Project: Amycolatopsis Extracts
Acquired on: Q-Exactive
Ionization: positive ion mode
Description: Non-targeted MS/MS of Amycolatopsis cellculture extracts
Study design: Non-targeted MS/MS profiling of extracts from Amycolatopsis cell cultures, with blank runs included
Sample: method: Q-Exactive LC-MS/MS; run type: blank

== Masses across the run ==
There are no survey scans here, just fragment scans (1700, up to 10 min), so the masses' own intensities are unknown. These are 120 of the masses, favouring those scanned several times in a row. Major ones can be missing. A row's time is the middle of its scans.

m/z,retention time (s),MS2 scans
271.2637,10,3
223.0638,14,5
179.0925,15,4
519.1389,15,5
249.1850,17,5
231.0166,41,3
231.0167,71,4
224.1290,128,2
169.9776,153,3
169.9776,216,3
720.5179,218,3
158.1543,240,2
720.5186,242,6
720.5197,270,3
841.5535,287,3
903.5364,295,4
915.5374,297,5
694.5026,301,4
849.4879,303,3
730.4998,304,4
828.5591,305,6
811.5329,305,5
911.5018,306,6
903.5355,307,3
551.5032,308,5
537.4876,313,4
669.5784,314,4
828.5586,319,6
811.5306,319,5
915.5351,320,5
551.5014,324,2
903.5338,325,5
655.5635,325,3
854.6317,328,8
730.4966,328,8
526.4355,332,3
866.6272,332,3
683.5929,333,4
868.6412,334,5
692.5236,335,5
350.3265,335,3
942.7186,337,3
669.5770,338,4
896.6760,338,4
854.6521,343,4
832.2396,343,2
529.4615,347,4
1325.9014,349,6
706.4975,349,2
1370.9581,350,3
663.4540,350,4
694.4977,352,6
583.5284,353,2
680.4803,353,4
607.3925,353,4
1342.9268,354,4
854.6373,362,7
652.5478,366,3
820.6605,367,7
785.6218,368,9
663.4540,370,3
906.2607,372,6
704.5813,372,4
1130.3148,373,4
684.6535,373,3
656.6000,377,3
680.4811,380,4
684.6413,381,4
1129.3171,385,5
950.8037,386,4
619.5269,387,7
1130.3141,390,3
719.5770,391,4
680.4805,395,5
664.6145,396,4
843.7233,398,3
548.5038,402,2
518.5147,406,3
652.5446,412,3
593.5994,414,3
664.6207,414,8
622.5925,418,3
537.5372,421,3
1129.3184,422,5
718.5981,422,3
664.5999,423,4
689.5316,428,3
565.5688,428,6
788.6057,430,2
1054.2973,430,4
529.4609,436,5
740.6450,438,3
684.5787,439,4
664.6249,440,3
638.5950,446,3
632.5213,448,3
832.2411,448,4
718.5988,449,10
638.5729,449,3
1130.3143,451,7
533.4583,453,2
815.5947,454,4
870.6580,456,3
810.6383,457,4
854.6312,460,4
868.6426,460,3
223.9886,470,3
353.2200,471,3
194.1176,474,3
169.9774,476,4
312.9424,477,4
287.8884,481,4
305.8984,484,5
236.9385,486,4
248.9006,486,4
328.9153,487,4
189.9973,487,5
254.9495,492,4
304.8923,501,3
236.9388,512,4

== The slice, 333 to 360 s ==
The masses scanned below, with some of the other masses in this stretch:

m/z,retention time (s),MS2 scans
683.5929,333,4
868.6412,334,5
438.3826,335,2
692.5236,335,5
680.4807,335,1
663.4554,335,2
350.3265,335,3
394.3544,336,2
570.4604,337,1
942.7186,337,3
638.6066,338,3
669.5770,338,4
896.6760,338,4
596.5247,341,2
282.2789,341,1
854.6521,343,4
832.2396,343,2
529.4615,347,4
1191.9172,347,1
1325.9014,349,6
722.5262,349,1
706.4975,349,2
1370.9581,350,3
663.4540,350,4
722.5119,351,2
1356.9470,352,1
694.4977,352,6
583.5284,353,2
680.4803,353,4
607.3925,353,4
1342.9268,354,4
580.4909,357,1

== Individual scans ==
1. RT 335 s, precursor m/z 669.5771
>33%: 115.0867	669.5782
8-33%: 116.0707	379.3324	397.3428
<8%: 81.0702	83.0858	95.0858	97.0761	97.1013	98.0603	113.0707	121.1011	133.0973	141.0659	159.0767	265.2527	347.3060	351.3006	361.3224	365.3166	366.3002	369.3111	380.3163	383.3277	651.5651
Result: Assigned product ions: 379.3324 C23H43N2O2+, 116.0707 C5H10NO2+, 115.0867 C5H11N2O+. C39H77N2O6+; most likely C39H76N2O6 as [M+H]+. No structure assigned. Estimated probability 0.99.
Structure candidates for C39H76N2O6 [M+H]+, most likely first: 0.06 CCCCCCCCCCCCCCCC(CC(=O)NC(CCCN)C(=O)O)OC(=O)CC(O)CCCCCCCCCCCCC (in silico) | 0.04 CC(C)CCCCCCCCCCCC(O)CC(=O)OC(CCCCCCCCCCCC(C)C)CC(=O)NC(CCCN)C(=O)O (in silico) | 0.90 something else

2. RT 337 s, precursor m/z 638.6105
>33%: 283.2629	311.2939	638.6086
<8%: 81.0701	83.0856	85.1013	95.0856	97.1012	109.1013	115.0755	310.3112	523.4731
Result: Assigned product ions: 311.2939 C20H39O2+, 283.2629 C18H35O2+. The ion is C40H80NO4+. Estimated probability 0.95.

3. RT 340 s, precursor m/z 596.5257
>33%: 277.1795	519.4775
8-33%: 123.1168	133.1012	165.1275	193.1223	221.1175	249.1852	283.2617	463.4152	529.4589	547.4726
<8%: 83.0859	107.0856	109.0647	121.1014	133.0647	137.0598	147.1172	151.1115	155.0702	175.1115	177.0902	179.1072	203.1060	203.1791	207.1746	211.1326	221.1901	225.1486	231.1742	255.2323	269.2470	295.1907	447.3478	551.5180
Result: Assigned product ions: 519.4775 C34H63O3+, 277.1795 C17H25O3+. C36H70NO5+; most likely C36H66O5 as [M+NH4]+. No structure assigned. Estimated probability 0.97.

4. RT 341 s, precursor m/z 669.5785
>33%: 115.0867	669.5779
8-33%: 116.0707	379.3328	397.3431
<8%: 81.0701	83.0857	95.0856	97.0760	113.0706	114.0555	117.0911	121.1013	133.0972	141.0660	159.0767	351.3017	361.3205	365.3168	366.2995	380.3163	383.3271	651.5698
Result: Peaks explained: 397.3431 C23H45N2O3+, 379.3328 C23H43N2O2+, 116.0707 C5H10NO2+, 115.0867 C5H11N2O+. C39H77N2O6+; most likely C39H76N2O6 as [M+H]+. No structure assigned. Estimated probability 0.99.
Structure candidates for C39H76N2O6 [M+H]+, most likely first: 0.06 CCCCCCCCCCCCCCCC(CC(=O)NC(CCCN)C(=O)O)OC(=O)CC(O)CCCCCCCCCCCCC (in silico) | 0.04 CC(C)CCCCCCCCCCCC(O)CC(=O)OC(CCCCCCCCCCCC(C)C)CC(=O)NC(CCCN)C(=O)O (in silico) | 0.90 something else

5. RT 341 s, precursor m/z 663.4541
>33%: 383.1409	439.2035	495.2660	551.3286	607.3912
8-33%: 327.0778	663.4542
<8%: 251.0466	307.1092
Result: The precursor loses C4H8 (butene) to 607.3912. C42H63O4P, seen as [M+H]+. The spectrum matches Tris(2,4-di-tert-butylphenyl)phosphate, c1(C(C)(C)C)ccc(OP(=O)(Oc2ccc(C(C)(C)C)cc2C(C)(C)C)Oc2ccc(C(C)(C)C)cc2C(C)(C)C)c(C(C)(C)C)c1 (MSI level 2).

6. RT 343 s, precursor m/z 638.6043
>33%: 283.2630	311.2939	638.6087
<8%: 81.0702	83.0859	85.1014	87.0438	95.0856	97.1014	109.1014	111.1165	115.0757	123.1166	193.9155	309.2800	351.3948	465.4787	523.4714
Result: Fragment formulas: 311.2939 C20H39O2+, 283.2630 C18H35O2+. The ion is C40H80NO4+. Estimated probability 0.95.

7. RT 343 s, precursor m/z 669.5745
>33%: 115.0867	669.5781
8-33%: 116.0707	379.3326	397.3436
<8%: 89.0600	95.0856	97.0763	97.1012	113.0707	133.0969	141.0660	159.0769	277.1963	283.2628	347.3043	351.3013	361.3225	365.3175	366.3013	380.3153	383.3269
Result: Fragments: 379.3326 C23H43N2O2+, 115.0867 C5H11N2O+. C39H77N2O6+; most likely C39H76N2O6 as [M+H]+. No structure assigned. Estimated probability 0.99.
Structure candidates for C39H76N2O6 [M+H]+, most likely first: 0.06 CCCCCCCCCCCCCCCC(CC(=O)NC(CCCN)C(=O)O)OC(=O)CC(O)CCCCCCCCCCCCC (in silico) | 0.04 CC(C)CCCCCCCCCCCC(O)CC(=O)OC(CCCCCCCCCCCC(C)C)CC(=O)NC(CCCN)C(=O)O (in silico) | 0.90 something else

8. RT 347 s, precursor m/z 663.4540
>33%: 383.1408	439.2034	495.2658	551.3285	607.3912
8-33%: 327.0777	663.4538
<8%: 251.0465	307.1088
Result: Peaks explained: 607.3912 C38H56O4P+, 551.3285 C34H48O4P+, 495.2658 C30H40O4P+, 439.2034 C26H32O4P+, 383.1408 C22H24O4P+. Tris(2,4-di-tert-butylphenyl)phosphate, C42H63O4P, [M+H]+, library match (level 2). SMILES CC(C)(C)c1ccc(OP(=O)(Oc2ccc(C(C)(C)C)cc2C(C)(C)C)Oc2ccc(C(C)(C)C)cc2C(C)(C)C)c(C(C)(C)C)c1

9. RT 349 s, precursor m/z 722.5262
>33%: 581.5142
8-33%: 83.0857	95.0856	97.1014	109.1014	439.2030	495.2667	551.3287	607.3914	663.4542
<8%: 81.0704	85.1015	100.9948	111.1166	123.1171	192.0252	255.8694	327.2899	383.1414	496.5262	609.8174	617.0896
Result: Losses from the precursor: C3H9N to 663.4542. Low-mass fragments fit 109.1014 C8H13+, 97.1014 C7H13+, 95.0856 C7H11+, 83.0857 C6H11+, 81.0704 C6H9+. No formula scored well. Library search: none.

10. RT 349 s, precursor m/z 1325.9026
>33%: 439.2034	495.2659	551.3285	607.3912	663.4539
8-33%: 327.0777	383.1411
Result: Elutes with scan 5, and the two masses fit one molecule, C42H63O4P, as [M+H]+ there and [2M+H]+ here. [2M+H]+ of C42H63O4P, probably Tris(2,4-di-tert-butylphenyl)phosphate, CC(C)(C)c1ccc(OP(=O)(Oc2ccc(C(C)(C)C)cc2C(C)(C)C)Oc2ccc(C(C)(C)C)cc2C(C)(C)C)c(C(C)(C)C)c1. This ion alone may not settle the call. Estimated probability 0.74.

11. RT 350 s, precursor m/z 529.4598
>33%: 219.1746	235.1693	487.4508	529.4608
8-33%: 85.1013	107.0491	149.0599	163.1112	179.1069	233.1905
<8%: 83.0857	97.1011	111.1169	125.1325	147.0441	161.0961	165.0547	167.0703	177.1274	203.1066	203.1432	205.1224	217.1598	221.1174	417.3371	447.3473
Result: Losses from the precursor: C2H2O to 487.4508. Assigned ions: 487.4508 C33H59O2+, 235.1693 C15H23O2+, 219.1746 C15H23O+. Best ion formula, uncertain: C35H61O3+. Estimated probability 0.69.

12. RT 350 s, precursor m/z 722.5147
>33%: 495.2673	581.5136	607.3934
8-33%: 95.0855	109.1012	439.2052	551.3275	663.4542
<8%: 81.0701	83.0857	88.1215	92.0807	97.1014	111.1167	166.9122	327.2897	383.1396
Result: Low-mass fragments fit 109.1012 C8H13+, 97.1014 C7H13+, 95.0855 C7H11+, 83.0857 C6H11+, 81.0701 C6H9+. No formula scored well. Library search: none.

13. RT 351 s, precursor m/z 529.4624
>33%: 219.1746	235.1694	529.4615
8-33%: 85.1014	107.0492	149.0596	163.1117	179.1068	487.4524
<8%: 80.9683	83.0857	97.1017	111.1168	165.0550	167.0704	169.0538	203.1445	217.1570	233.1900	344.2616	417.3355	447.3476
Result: Losses from the precursor: C2H2O to 487.4524. Assigned product ions: 487.4524 C33H59O2+, 235.1694 C15H23O2+, 219.1746 C15H23O+, 149.0596 C9H9O2+, 107.0492 C7H7O+, 85.1014 C6H13+. Best ion formula, uncertain: C35H61O3+. Estimated probability 0.66.
Structure candidates for C35H60O3 [M+H]+, most likely first: 0.12 CCCCCCCCCCCCCCCCCCOC(=O)C=Cc1cc(C(C)(C)C)c(O)c(C(C)(C)C)c1 | 0.88 something else

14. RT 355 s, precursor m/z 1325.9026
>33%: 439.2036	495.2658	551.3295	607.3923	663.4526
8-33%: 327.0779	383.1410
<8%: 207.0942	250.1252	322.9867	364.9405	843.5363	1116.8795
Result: This mass peaks at the same time as that of scan 5, and the two masses fit one molecule, C42H63O4P, as [M+H]+ there and [2M+H]+ here. [2M+H]+ of C42H63O4P, probably Tris(2,4-di-tert-butylphenyl)phosphate, CC(C)(C)c1ccc(OP(=O)(Oc2ccc(C(C)(C)C)cc2C(C)(C)C)Oc2ccc(C(C)(C)C)cc2C(C)(C)C)c(C(C)(C)C)c1. This ion alone may not settle the call. Estimated probability 0.74.

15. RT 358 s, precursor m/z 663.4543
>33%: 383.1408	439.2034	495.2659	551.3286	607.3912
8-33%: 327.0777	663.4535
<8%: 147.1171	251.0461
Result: Fragments: 551.3286 C34H48O4P+, 495.2659 C30H40O4P+, 439.2034 C26H32O4P+, 383.1408 C22H24O4P+. Level 2: Tris(2,4-di-tert-butylphenyl)phosphate | C42H63O4P | [M+H]+ | CC(C)(C)c1ccc(OP(=O)(Oc2ccc(C(C)(C)C)cc2C(C)(C)C)Oc2ccc(C(C)(C)C)cc2C(C)(C)C)c(C(C)(C)C)c1

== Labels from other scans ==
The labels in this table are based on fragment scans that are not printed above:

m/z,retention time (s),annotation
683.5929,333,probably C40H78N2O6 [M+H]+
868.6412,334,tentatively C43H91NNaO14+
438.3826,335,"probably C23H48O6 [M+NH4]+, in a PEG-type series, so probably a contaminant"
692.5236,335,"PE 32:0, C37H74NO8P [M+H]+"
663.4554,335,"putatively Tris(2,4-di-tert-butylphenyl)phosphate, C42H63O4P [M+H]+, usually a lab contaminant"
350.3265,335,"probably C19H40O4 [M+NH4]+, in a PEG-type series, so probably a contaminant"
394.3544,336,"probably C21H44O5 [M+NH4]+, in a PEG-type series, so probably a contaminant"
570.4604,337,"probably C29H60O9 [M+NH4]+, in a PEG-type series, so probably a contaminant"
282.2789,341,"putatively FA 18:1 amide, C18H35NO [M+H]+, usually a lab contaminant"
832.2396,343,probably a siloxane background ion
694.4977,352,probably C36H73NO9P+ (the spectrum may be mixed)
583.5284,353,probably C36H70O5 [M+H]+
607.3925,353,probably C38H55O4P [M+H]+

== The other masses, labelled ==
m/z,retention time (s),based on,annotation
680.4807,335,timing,"probably [M+NH4]+ of the molecule that gives 663.4554 (putatively Tris(2,4-di-tert-butylphenyl)phosphate), usually a lab contaminant"
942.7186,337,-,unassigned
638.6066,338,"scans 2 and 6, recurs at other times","C40H80NO4+ (perhaps background, or a peak's tail)"
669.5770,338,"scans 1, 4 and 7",probably C39H76N2O6 [M+H]+
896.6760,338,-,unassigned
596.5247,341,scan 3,probably C36H66O5 [M+NH4]+
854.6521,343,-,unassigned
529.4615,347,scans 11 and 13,tentatively C35H61O3+
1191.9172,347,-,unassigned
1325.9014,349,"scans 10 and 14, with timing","probably [2M+H]+ of the molecule that gives 663.4540 (putatively Tris(2,4-di-tert-butylphenyl)phosphate), usually a lab contaminant"
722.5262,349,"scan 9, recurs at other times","unassigned (perhaps background, or a peak's tail)"
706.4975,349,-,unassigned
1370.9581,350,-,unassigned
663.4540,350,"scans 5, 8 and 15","putatively Tris(2,4-di-tert-butylphenyl)phosphate, C42H63O4P [M+H]+, usually a lab contaminant"
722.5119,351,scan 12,unassigned
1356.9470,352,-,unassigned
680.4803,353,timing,"probably [M+NH4]+ of the molecule that gives 663.4540 (putatively Tris(2,4-di-tert-butylphenyl)phosphate), usually a lab contaminant"
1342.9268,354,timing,"probably [2M+NH4]+ of the molecule that gives 663.4540 (putatively Tris(2,4-di-tert-butylphenyl)phosphate), usually a lab contaminant"
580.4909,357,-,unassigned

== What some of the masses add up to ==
- At 335 s, 2 masses probably come from one molecule, putatively Tris(2,4-di-tert-butylphenyl)phosphate (C42H63O4P), usually a lab contaminant: 663.4554 [M+H]+ and 680.4807 [M+NH4]+.
- At 350 s, 4 masses probably come from one molecule, putatively Tris(2,4-di-tert-butylphenyl)phosphate (C42H63O4P), usually a lab contaminant: 663.4540 [M+H]+, 680.4803 [M+NH4]+, 1325.9014 [2M+H]+ and 1342.9268 [2M+NH4]+.